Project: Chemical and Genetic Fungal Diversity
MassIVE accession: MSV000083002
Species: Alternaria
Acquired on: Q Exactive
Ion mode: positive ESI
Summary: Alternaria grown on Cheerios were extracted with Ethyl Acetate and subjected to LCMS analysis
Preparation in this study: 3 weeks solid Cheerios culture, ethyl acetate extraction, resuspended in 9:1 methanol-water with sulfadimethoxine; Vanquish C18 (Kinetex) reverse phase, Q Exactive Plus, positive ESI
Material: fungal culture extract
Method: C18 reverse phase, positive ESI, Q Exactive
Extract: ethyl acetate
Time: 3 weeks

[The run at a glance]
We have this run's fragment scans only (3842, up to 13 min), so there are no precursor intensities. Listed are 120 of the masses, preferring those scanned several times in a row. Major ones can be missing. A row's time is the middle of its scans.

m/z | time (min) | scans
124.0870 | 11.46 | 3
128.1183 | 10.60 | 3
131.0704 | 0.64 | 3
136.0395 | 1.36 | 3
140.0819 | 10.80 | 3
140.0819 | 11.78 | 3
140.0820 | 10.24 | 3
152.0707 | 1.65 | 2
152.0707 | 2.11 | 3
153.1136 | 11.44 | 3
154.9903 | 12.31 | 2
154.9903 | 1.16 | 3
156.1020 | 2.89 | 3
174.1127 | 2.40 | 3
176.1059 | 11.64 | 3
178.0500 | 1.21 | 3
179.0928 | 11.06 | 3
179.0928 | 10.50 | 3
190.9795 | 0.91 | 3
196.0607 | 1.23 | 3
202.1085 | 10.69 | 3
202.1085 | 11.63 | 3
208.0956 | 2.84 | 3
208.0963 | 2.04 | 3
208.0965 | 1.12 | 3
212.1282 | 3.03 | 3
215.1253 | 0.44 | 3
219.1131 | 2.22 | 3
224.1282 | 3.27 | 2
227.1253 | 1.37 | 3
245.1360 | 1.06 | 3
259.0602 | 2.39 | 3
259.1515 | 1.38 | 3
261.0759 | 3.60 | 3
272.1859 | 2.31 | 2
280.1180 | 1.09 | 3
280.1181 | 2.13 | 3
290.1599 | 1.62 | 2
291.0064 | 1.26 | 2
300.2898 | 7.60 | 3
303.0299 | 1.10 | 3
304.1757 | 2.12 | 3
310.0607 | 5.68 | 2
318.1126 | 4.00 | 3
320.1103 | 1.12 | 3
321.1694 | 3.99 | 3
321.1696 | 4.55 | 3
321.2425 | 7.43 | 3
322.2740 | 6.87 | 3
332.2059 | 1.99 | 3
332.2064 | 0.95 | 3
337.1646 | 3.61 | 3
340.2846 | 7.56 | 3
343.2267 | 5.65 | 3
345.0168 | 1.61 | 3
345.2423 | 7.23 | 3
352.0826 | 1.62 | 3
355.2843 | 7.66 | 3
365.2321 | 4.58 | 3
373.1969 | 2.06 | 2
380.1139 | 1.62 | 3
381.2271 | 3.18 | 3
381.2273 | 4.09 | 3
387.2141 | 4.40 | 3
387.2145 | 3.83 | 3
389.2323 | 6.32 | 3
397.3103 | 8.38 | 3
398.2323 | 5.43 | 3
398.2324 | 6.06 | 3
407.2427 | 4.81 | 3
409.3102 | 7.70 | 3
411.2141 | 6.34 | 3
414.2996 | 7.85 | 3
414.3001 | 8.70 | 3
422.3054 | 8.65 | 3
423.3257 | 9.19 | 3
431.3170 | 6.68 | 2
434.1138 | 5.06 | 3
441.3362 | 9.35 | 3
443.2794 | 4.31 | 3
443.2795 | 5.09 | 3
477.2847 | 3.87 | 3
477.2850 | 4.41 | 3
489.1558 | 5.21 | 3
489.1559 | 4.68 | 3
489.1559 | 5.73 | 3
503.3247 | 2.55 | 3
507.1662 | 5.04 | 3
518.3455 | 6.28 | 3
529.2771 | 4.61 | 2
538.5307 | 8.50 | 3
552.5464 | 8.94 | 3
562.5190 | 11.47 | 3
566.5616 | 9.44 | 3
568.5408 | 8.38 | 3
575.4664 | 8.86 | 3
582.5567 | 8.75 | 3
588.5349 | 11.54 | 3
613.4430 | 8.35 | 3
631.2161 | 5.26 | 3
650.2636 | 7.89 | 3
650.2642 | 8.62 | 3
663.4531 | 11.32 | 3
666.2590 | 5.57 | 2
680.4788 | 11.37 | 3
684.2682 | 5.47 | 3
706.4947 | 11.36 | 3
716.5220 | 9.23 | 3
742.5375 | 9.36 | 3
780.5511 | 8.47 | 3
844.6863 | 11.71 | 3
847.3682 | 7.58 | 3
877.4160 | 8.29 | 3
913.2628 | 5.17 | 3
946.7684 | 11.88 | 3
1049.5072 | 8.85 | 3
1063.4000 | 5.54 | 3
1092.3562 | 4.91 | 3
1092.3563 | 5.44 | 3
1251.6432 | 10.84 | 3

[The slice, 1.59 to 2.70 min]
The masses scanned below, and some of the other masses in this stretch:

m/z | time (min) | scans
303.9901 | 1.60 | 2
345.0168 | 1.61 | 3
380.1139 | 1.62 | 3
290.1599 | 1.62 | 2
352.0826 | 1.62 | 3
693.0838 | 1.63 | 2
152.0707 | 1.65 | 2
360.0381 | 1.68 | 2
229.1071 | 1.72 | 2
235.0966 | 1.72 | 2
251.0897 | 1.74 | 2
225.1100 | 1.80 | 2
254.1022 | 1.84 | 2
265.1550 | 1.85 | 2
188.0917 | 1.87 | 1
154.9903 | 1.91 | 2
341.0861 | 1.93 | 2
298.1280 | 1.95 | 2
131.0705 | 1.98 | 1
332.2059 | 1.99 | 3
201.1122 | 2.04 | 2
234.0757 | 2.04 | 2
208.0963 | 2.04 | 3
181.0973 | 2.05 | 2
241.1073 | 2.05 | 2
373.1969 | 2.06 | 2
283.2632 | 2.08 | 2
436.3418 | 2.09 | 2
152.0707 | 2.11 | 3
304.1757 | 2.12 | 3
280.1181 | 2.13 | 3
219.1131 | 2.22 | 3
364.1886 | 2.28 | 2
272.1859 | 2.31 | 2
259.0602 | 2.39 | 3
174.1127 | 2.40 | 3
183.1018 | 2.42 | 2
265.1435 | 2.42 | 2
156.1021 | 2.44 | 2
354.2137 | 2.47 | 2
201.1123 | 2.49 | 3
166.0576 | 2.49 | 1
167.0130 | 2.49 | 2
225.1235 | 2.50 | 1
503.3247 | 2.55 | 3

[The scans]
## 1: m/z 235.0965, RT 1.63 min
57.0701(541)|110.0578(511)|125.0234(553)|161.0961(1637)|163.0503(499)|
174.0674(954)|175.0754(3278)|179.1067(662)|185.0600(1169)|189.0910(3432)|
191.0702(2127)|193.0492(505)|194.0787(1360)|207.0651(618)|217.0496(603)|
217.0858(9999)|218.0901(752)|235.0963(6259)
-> Ion C13H15O4+, likely [M+H]+ of C13H14O4; structure open.
Fragment ions: m/z 57.0701 C4H9+; m/z 125.0234 C6H5O3+; m/z 161.0961 C11H13O+ (loss of C2H2O3); m/z 175.0754 C11H11O2+ (loss of C2H4O2); m/z 179.1067 C11H15O2+ (loss of C2O2); m/z 185.0600 C12H9O2+; m/z 189.0910 C12H13O2+ (loss of CH2O2); m/z 191.0702 C11H11O3+ (loss of C2H4O); m/z 193.0492 C10H9O4+ (loss of C3H6); m/z 207.0651 C11H11O4+ (loss of C2H4); m/z 217.0858 C13H13O3+ (loss of H2O); m/z 235.0963 precursor

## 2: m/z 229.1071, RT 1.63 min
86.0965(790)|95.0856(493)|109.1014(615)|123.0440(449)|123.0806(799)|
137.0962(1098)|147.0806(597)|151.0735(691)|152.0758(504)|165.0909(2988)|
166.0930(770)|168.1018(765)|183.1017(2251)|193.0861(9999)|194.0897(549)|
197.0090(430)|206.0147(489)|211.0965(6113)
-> Ion C11H17O5+, likely [M+H]+ of C11H16O5; structure open.
Fragment ions: m/z 95.0856 C7H11+; m/z 109.1014 C8H13+; m/z 123.0440 C7H7O2+; m/z 123.0806 C8H11O+; m/z 137.0962 C9H13O+ (loss of C2H4O4); m/z 147.0806 C10H11O+; m/z 165.0909 C10H13O2+ (loss of CH2O2 + H2O); m/z 183.1017 C10H15O3+ (loss of CH2O2); m/z 193.0861 C11H13O3+ (loss of 2 H2O); m/z 211.0965 C11H15O4+ (loss of H2O)

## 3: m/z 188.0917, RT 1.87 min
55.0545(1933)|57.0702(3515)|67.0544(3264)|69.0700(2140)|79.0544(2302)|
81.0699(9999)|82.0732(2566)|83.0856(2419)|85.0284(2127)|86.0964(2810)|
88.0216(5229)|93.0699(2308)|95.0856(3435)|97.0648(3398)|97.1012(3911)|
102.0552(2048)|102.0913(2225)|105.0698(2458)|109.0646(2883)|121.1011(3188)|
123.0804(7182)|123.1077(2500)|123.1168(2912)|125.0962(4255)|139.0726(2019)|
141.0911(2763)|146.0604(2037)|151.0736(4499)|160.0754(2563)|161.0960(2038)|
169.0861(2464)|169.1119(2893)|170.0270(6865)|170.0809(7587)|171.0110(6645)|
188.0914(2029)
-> Best ion formula, uncertain: C8H14NO4+.

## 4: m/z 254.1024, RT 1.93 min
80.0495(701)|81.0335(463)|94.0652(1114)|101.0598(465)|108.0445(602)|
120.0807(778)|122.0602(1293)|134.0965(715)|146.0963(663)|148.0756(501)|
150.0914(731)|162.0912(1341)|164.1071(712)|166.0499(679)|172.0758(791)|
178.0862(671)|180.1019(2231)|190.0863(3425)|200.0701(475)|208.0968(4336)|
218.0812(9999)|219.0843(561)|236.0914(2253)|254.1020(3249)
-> The ion is C12H16NO5+.
Fragment ions: m/z 80.0495 C5H6N+; m/z 81.0335 C5H5O+; m/z 94.0652 C6H8N+; m/z 101.0598 C5H9O2+; m/z 108.0445 C6H6NO+; m/z 120.0807 C8H10N+; m/z 122.0602 C7H8NO+; m/z 134.0965 C9H12N+; m/z 146.0963 C10H12N+; m/z 148.0756 C9H10NO+; m/z 150.0914 C9H12NO+; m/z 162.0912 C10H12NO+ (loss of C2H4O4); m/z 164.1071 C10H14NO+ (loss of C2H2O4); m/z 166.0499 C8H8NO3+ (loss of C4H8O2); m/z 172.0758 C11H10NO+; m/z 178.0862 C10H12NO2+ (loss of C2H4O3); m/z 180.1019 C10H14NO2+ (loss of C2H2O3); m/z 190.0863 C11H12NO2+ (loss of CH2O2 + H2O); m/z 200.0701 C12H10NO2+ (loss of 3 H2O); m/z 208.0968 C11H14NO3+ (loss of CH2O2); m/z 218.0812 C12H12NO3+ (loss of 2 H2O); m/z 236.0914 C12H14NO4+ (loss of H2O); m/z 254.1020 precursor

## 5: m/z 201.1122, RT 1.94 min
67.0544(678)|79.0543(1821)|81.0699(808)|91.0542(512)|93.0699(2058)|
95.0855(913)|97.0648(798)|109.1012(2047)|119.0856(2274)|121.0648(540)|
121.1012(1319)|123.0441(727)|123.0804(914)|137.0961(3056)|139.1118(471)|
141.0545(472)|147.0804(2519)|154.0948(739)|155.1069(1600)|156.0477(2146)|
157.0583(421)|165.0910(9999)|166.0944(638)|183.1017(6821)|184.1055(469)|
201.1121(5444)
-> The ion is C10H17O4+.
Fragment ions: m/z 67.0544 C5H7+; m/z 79.0543 C6H7+; m/z 81.0699 C6H9+; m/z 91.0542 C7H7+; m/z 93.0699 C7H9+; m/z 95.0855 C7H11+; m/z 97.0648 C6H9O+; m/z 109.1012 C8H13+ (loss of C2H4O4); m/z 119.0856 C9H11+; m/z 121.0648 C8H9O+; m/z 121.1012 C9H13+ (loss of CH4O4); m/z 123.0441 C7H7O2+; m/z 123.0804 C8H11O+ (loss of C2H6O3); m/z 137.0961 C9H13O+ (loss of CH2O2 + H2O); m/z 139.1118 C9H15O+ (loss of CH2O3); m/z 141.0545 C7H9O3+ (loss of C3H8O); m/z 147.0804 C10H11O+ (loss of 3 H2O); m/z 155.1069 C9H15O2+ (loss of CH2O2); m/z 165.0910 C10H13O2+ (loss of 2 H2O); m/z 183.1017 C10H15O3+ (loss of H2O); m/z 201.1121 precursor

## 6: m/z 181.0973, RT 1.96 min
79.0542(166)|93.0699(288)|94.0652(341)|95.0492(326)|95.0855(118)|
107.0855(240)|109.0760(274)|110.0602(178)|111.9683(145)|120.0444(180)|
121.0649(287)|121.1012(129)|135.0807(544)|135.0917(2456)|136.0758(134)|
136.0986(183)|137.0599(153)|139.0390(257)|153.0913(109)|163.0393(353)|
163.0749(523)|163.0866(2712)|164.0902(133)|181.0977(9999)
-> The ion is C9H13N2O2+.
Fragment ions: m/z 79.0542 C6H7+; m/z 93.0699 C7H9+ (loss of C2H4N2O2); m/z 94.0652 C6H8N+ (loss of C3H5NO2); m/z 95.0492 C6H7O+ (loss of C3H6N2O); m/z 95.0855 C7H11+ (loss of C2H2N2O2); m/z 107.0855 C8H11+ (loss of CH2N2O2); m/z 109.0760 C6H9N2+ (loss of C3H4O2); m/z 110.0602 C6H8NO+ (loss of C3H5NO); m/z 120.0444 C7H6NO+ (loss of C2H7NO); m/z 121.0649 C8H9O+ (loss of CH4N2O); m/z 135.0917 C8H11N2+ (loss of CH2O2); m/z 136.0758 C8H10NO+ (loss of CH3NO); m/z 137.0599 C8H9O2+ (loss of CH4N2); m/z 163.0866 C9H11N2O+ (loss of H2O); m/z 181.0977 precursor

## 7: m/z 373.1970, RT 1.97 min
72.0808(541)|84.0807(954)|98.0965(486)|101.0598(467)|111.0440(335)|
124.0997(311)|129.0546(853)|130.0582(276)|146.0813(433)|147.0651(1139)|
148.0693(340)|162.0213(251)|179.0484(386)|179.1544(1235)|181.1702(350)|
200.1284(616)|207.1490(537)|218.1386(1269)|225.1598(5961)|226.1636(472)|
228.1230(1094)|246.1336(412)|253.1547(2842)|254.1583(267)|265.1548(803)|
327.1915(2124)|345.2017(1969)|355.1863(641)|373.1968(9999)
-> Ion C17H29N2O7+, likely [M+H]+ of C17H28N2O7; structure open.
Fragment ions: m/z 72.0808 C4H10N+; m/z 84.0807 C5H10N+; m/z 98.0965 C6H12N+; m/z 101.0598 C5H9O2+; m/z 111.0440 C6H7O2+; m/z 129.0546 C6H9O3+; m/z 146.0813 C6H12NO3+; m/z 147.0651 C6H11O4+; m/z 179.0484 C13H7O+; m/z 179.1544 C11H19N2+; m/z 181.1702 C11H21N2+; m/z 200.1284 C10H18NO3+; m/z 207.1490 C12H19N2O+; m/z 218.1386 C10H20NO4+; m/z 225.1598 C12H21N2O2+; m/z 228.1230 C11H18NO4+; m/z 246.1336 C11H20NO5+; m/z 253.1547 C13H21N2O3+; m/z 265.1548 C14H21N2O3+; m/z 327.1915 C16H27N2O5+ (loss of CH2O2); m/z 345.2017 C16H29N2O6+ (loss of CO); m/z 355.1863 C17H27N2O6+ (loss of H2O); m/z 373.1968 precursor

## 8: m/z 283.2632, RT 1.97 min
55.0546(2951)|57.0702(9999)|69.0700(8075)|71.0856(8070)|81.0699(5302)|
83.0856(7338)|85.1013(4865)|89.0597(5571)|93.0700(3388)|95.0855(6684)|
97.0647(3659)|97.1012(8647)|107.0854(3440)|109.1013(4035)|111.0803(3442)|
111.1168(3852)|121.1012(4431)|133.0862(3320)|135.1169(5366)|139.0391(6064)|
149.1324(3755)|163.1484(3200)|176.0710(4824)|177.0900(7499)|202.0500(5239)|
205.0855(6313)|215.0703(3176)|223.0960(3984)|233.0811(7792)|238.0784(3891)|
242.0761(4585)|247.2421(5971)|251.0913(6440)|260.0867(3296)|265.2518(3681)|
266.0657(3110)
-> The ion is C18H35O2+.
Fragment ions: m/z 55.0546 C4H7+; m/z 57.0702 C4H9+; m/z 69.0700 C5H9+; m/z 71.0856 C5H11+; m/z 81.0699 C6H9+; m/z 83.0856 C6H11+; m/z 85.1013 C6H13+; m/z 93.0700 C7H9+; m/z 95.0855 C7H11+; m/z 97.0647 C6H9O+; m/z 97.1012 C7H13+; m/z 107.0854 C8H11+; m/z 109.1013 C8H13+; m/z 111.0803 C7H11O+; m/z 111.1168 C8H15+; m/z 121.1012 C9H13+; m/z 135.1169 C10H15+; m/z 149.1324 C11H17+; m/z 247.2421 C18H31+ (loss of 2 H2O); m/z 265.2518 C18H33O+ (loss of H2O)

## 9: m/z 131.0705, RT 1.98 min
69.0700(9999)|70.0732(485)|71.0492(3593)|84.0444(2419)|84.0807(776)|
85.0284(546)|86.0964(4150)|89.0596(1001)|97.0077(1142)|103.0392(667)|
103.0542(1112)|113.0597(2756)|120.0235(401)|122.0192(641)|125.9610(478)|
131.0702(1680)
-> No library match. Formula: undetermined. Precursor loses H2O to 113.0597, C2H2O to 89.0596, C2H4O2 to 71.0492. Small ions: 113.0597 C6H9O2+, 103.0392 C4H7O3+, 89.0596 C4H9O2+, 85.0284 C4H5O2+, 84.0444 C4H6NO+, 71.0492 C4H7O+, 69.0700 C5H9+. Commonly read as 84.0444 (glutamate or glutamine fragment), though other structures fit.

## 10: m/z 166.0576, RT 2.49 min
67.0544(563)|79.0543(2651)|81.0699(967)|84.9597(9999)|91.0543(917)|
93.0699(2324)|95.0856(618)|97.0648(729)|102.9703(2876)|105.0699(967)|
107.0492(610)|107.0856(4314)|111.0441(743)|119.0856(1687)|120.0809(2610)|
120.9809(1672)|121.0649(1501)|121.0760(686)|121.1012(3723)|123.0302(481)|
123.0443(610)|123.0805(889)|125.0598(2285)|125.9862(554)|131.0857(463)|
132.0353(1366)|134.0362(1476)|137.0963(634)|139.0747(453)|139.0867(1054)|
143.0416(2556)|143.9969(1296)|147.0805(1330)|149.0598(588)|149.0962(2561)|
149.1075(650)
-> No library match. Formula: undetermined. Small ions: 121.0760 C7H9N2+, 120.0809 C8H10N+, 105.0699 C8H9+, 93.0699 C7H9+, 91.0543 C7H7+. Commonly read as 120.0809 (phenylalanine immonium), though other structures fit.

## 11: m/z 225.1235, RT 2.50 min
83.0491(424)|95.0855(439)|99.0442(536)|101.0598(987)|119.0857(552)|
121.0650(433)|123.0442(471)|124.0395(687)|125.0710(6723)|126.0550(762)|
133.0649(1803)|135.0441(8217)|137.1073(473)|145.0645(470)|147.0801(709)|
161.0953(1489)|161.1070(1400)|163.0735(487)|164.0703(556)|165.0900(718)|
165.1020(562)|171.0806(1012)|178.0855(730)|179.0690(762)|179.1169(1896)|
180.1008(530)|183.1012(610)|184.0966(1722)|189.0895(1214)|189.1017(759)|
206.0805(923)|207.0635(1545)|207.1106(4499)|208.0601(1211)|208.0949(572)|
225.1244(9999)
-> Best ion formula, uncertain: C11H17N2O3+.
Fragment ions: m/z 83.0491 C5H7O+; m/z 95.0855 C7H11+; m/z 99.0442 C5H7O2+; m/z 101.0598 C5H9O2+; m/z 119.0857 C9H11+; m/z 121.0650 C8H9O+; m/z 123.0442 C7H7O2+; m/z 124.0395 C6H6NO2+; m/z 125.0710 C6H9N2O+; m/z 126.0550 C6H8NO2+ (loss of C5H9NO); m/z 133.0649 C9H9O+ (loss of C2H8N2O2); m/z 135.0441 C8H7O2+ (loss of C3H10N2O); m/z 137.1073 C8H13N2+ (loss of C3H4O3); m/z 145.0645 C10H9O+; m/z 147.0801 C10H11O+ (loss of CH6N2O2); m/z 161.1070 C10H13N2+ (loss of CH2O2 + H2O); m/z 164.0703 C9H10NO2+ (loss of C2H7NO); m/z 165.1020 C9H13N2O+ (loss of C2H4O2); m/z 178.0855 C10H12NO2+ (loss of CH5NO); m/z 183.1012 C10H15O3+ (loss of CH2N2); m/z 184.0966 C9H14NO3+ (loss of C2H3N); m/z 189.1017 C11H13N2O+ (loss of 2 H2O); m/z 225.1244 precursor

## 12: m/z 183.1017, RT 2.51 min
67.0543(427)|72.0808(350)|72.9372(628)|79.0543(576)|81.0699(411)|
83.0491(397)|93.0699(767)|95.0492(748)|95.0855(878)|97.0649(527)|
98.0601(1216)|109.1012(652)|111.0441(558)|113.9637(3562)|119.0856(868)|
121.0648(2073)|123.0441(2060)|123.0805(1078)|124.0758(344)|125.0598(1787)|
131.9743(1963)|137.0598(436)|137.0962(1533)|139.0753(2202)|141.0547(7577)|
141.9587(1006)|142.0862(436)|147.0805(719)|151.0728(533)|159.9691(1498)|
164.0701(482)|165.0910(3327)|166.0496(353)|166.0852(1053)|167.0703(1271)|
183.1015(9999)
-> Ion C10H15O3+, likely [M+H]+ of C10H14O3; structure open.
Fragment ions: m/z 67.0543 C5H7+; m/z 79.0543 C6H7+; m/z 81.0699 C6H9+; m/z 83.0491 C5H7O+; m/z 93.0699 C7H9+ (loss of C3H6O3); m/z 95.0492 C6H7O+ (loss of C4H8O2); m/z 95.0855 C7H11+ (loss of C3H4O3); m/z 97.0649 C6H9O+ (loss of C4H6O2); m/z 109.1012 C8H13+ (loss of C2H2O3); m/z 111.0441 C6H7O2+ (loss of C4H8O); m/z 119.0856 C9H11+ (loss of CH2O2 + H2O); m/z 121.0648 C8H9O+ (loss of C2H6O2); m/z 123.0441 C7H7O2+ (loss of C3H8O); m/z 123.0805 C8H11O+ (loss of C2H4O2); m/z 125.0598 C7H9O2+ (loss of C3H6O); m/z 137.0598 C8H9O2+ (loss of C2H6O); m/z 137.0962 C9H13O+ (loss of CH2O2); m/z 139.0753 C8H11O2+ (loss of C2H4O); m/z 141.0547 C7H9O3+ (loss of C3H6); m/z 147.0805 C10H11O+ (loss of 2 H2O); m/z 165.0910 C10H13O2+ (loss of H2O); m/z 167.0703 C9H11O3+ (loss of CH4); m/z 183.1015 precursor
Structure candidates for C10H14O3 [M+H]+, most likely first: Ramulosin, CC1CC2CCCC(O)=C2C(=O)O1: 0.10; something else: 0.90

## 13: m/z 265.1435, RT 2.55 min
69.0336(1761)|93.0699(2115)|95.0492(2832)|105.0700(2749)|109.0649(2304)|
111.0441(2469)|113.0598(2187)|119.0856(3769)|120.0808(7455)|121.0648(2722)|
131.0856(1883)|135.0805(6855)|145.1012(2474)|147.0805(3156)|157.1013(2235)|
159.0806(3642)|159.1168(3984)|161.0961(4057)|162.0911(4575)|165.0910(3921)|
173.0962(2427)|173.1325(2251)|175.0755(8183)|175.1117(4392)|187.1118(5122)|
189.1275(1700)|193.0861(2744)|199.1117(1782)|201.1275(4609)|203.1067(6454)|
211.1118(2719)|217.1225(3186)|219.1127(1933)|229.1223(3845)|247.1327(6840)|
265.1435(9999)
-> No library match. Formula: undetermined. Precursor loses H2O to 247.1327, 2 H2O to 229.1223, CH2O2 + H2O to 201.1275, C6H10O4 to 119.0856. Small ions: 173.1325 C13H17+, 159.1168 C12H15+, 157.1013 C12H13+, 145.1012 C11H13+, 135.0805 C9H11O+, 131.0856 C10H11+, 121.0648 C8H9O+, 120.0808 C8H10N+, 119.0856 C9H11+, 113.0598 C6H9O2+, 111.0441 C6H7O2+, 109.0649 C7H9O+, 105.0700 C8H9+, 95.0492 C6H7O+, 93.0699 C7H9+, 69.0336 C4H5O+. Commonly read as 120.0808 (phenylalanine immonium), though other structures fit.

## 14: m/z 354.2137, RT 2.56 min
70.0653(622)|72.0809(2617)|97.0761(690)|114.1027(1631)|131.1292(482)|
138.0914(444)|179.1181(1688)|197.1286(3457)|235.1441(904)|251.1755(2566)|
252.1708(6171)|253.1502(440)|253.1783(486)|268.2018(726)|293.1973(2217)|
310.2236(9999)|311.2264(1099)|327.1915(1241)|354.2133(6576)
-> Best ion formula, uncertain: C16H28N5O4+.
Fragment ions: m/z 70.0653 C4H8N+; m/z 72.0809 C4H10N+; m/z 97.0761 C5H9N2+; m/z 114.1027 C5H12N3+; m/z 131.1292 C5H15N4+; m/z 138.0914 C8H12NO+; m/z 179.1181 C10H15N2O+; m/z 197.1286 C10H17N2O2+; m/z 235.1441 C13H19N2O2+; m/z 251.1755 C14H23N2O2+; m/z 252.1708 C13H22N3O2+; m/z 268.2018 C14H26N3O2+ (loss of C2H2N2O2); m/z 293.1973 C15H25N4O2+ (loss of CH3NO2); m/z 310.2236 C15H28N5O2+ (loss of CO2); m/z 354.2133 precursor

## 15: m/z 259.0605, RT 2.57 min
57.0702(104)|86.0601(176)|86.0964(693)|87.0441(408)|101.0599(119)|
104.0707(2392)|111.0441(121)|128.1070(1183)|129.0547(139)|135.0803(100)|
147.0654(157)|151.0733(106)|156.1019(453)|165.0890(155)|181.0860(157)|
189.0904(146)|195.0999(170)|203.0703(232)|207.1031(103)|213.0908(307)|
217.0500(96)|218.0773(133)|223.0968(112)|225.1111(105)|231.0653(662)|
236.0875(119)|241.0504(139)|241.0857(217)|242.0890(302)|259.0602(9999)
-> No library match. Formula: undetermined. Precursor loses CO to 231.0653. Small ions: 111.0441 C6H7O2+, 104.0707 C4H10NO2+, 87.0441 C4H7O2+, 86.0601 C4H8NO+.

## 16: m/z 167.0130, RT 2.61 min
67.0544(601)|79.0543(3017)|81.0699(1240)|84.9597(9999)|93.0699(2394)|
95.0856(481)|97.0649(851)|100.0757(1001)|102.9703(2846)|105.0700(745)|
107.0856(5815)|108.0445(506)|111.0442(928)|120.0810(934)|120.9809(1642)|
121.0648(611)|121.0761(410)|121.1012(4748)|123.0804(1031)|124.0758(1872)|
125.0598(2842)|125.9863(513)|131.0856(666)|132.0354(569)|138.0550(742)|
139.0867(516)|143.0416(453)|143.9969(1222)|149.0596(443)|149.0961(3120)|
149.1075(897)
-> Reads as calcium adduct ion (CaC5H7N2O2+). A better scan would help confirm this.

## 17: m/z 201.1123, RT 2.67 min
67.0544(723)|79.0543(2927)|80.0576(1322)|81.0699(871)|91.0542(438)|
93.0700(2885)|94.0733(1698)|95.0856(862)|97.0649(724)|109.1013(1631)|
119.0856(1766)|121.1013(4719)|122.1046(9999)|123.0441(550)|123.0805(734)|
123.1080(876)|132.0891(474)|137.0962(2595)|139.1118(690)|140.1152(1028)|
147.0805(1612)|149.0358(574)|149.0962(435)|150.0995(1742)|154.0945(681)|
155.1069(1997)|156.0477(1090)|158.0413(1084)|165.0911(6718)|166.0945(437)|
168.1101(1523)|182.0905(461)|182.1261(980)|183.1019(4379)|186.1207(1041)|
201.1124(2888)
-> Ion C10H17O4+, likely [M+H]+ of C10H16O4; structure open.
Fragment ions: m/z 67.0544 C5H7+; m/z 79.0543 C6H7+; m/z 81.0699 C6H9+; m/z 91.0542 C7H7+; m/z 93.0700 C7H9+; m/z 95.0856 C7H11+; m/z 97.0649 C6H9O+; m/z 109.1013 C8H13+ (loss of C2H4O4); m/z 119.0856 C9H11+; m/z 121.1013 C9H13+ (loss of CH4O4); m/z 123.0441 C7H7O2+; m/z 123.0805 C8H11O+ (loss of C2H6O3); m/z 137.0962 C9H13O+ (loss of CH2O2 + H2O); m/z 139.1118 C9H15O+ (loss of CH2O3); m/z 147.0805 C10H11O+ (loss of 3 H2O); m/z 155.1069 C9H15O2+ (loss of CH2O2); m/z 165.0911 C10H13O2+ (loss of 2 H2O); m/z 183.1019 C10H15O3+ (loss of H2O); m/z 201.1124 precursor

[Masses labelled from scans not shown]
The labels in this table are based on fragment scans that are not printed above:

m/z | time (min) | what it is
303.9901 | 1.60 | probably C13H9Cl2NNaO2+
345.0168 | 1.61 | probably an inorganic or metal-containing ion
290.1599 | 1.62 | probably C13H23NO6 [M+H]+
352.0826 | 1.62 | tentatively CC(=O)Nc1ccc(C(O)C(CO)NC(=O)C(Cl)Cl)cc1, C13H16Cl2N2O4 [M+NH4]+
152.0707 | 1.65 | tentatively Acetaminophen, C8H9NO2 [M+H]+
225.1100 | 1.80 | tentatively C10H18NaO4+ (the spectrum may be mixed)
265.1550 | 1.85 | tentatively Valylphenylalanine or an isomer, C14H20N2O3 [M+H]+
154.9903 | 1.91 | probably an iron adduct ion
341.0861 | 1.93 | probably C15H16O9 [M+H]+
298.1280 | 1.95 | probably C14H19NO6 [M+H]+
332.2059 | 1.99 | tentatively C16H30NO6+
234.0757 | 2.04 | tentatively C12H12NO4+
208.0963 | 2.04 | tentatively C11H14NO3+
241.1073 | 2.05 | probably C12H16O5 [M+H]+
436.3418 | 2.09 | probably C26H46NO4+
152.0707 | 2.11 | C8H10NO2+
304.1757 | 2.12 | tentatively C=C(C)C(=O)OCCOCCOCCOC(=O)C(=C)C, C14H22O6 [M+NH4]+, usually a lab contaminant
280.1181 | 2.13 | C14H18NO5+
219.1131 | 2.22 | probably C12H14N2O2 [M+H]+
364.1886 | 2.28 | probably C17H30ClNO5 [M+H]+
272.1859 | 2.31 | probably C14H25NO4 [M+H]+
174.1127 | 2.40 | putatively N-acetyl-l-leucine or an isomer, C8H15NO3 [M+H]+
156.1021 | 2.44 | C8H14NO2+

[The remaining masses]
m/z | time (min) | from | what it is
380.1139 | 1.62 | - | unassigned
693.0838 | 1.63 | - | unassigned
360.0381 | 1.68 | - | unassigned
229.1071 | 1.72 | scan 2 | probably C11H16O5 [M+H]+
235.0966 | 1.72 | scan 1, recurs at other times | probably C13H14O4 [M+H]+ (perhaps background, or a peak's tail)
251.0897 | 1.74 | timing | probably [M+Na]+ of the molecule that gives 229.1071 (C11H16O5)
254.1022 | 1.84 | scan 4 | C12H16NO5+
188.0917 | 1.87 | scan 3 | tentatively C8H14NO4+
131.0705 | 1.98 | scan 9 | unassigned
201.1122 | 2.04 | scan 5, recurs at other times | C10H17O4+ (perhaps background, or a peak's tail)
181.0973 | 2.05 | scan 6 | C9H13N2O2+
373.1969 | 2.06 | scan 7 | probably C17H28N2O7 [M+H]+
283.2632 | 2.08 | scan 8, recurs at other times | C18H35O2+ (perhaps background, or a peak's tail)
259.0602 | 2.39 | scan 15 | unassigned
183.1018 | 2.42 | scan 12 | probably C10H14O3 [M+H]+
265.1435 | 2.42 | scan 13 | unassigned
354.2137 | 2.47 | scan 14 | tentatively C16H28N5O4+
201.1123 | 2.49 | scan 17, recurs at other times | probably C10H16O4 [M+H]+ (perhaps background, or a peak's tail)
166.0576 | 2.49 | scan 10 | unassigned
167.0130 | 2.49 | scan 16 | probably a calcium adduct ion
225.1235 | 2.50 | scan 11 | tentatively C11H17N2O3+
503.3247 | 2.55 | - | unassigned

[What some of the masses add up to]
- At 1.72 min, 2 masses probably come from one molecule, C11H16O5: 229.1071 [M+H]+ and 251.0897 [M+Na]+.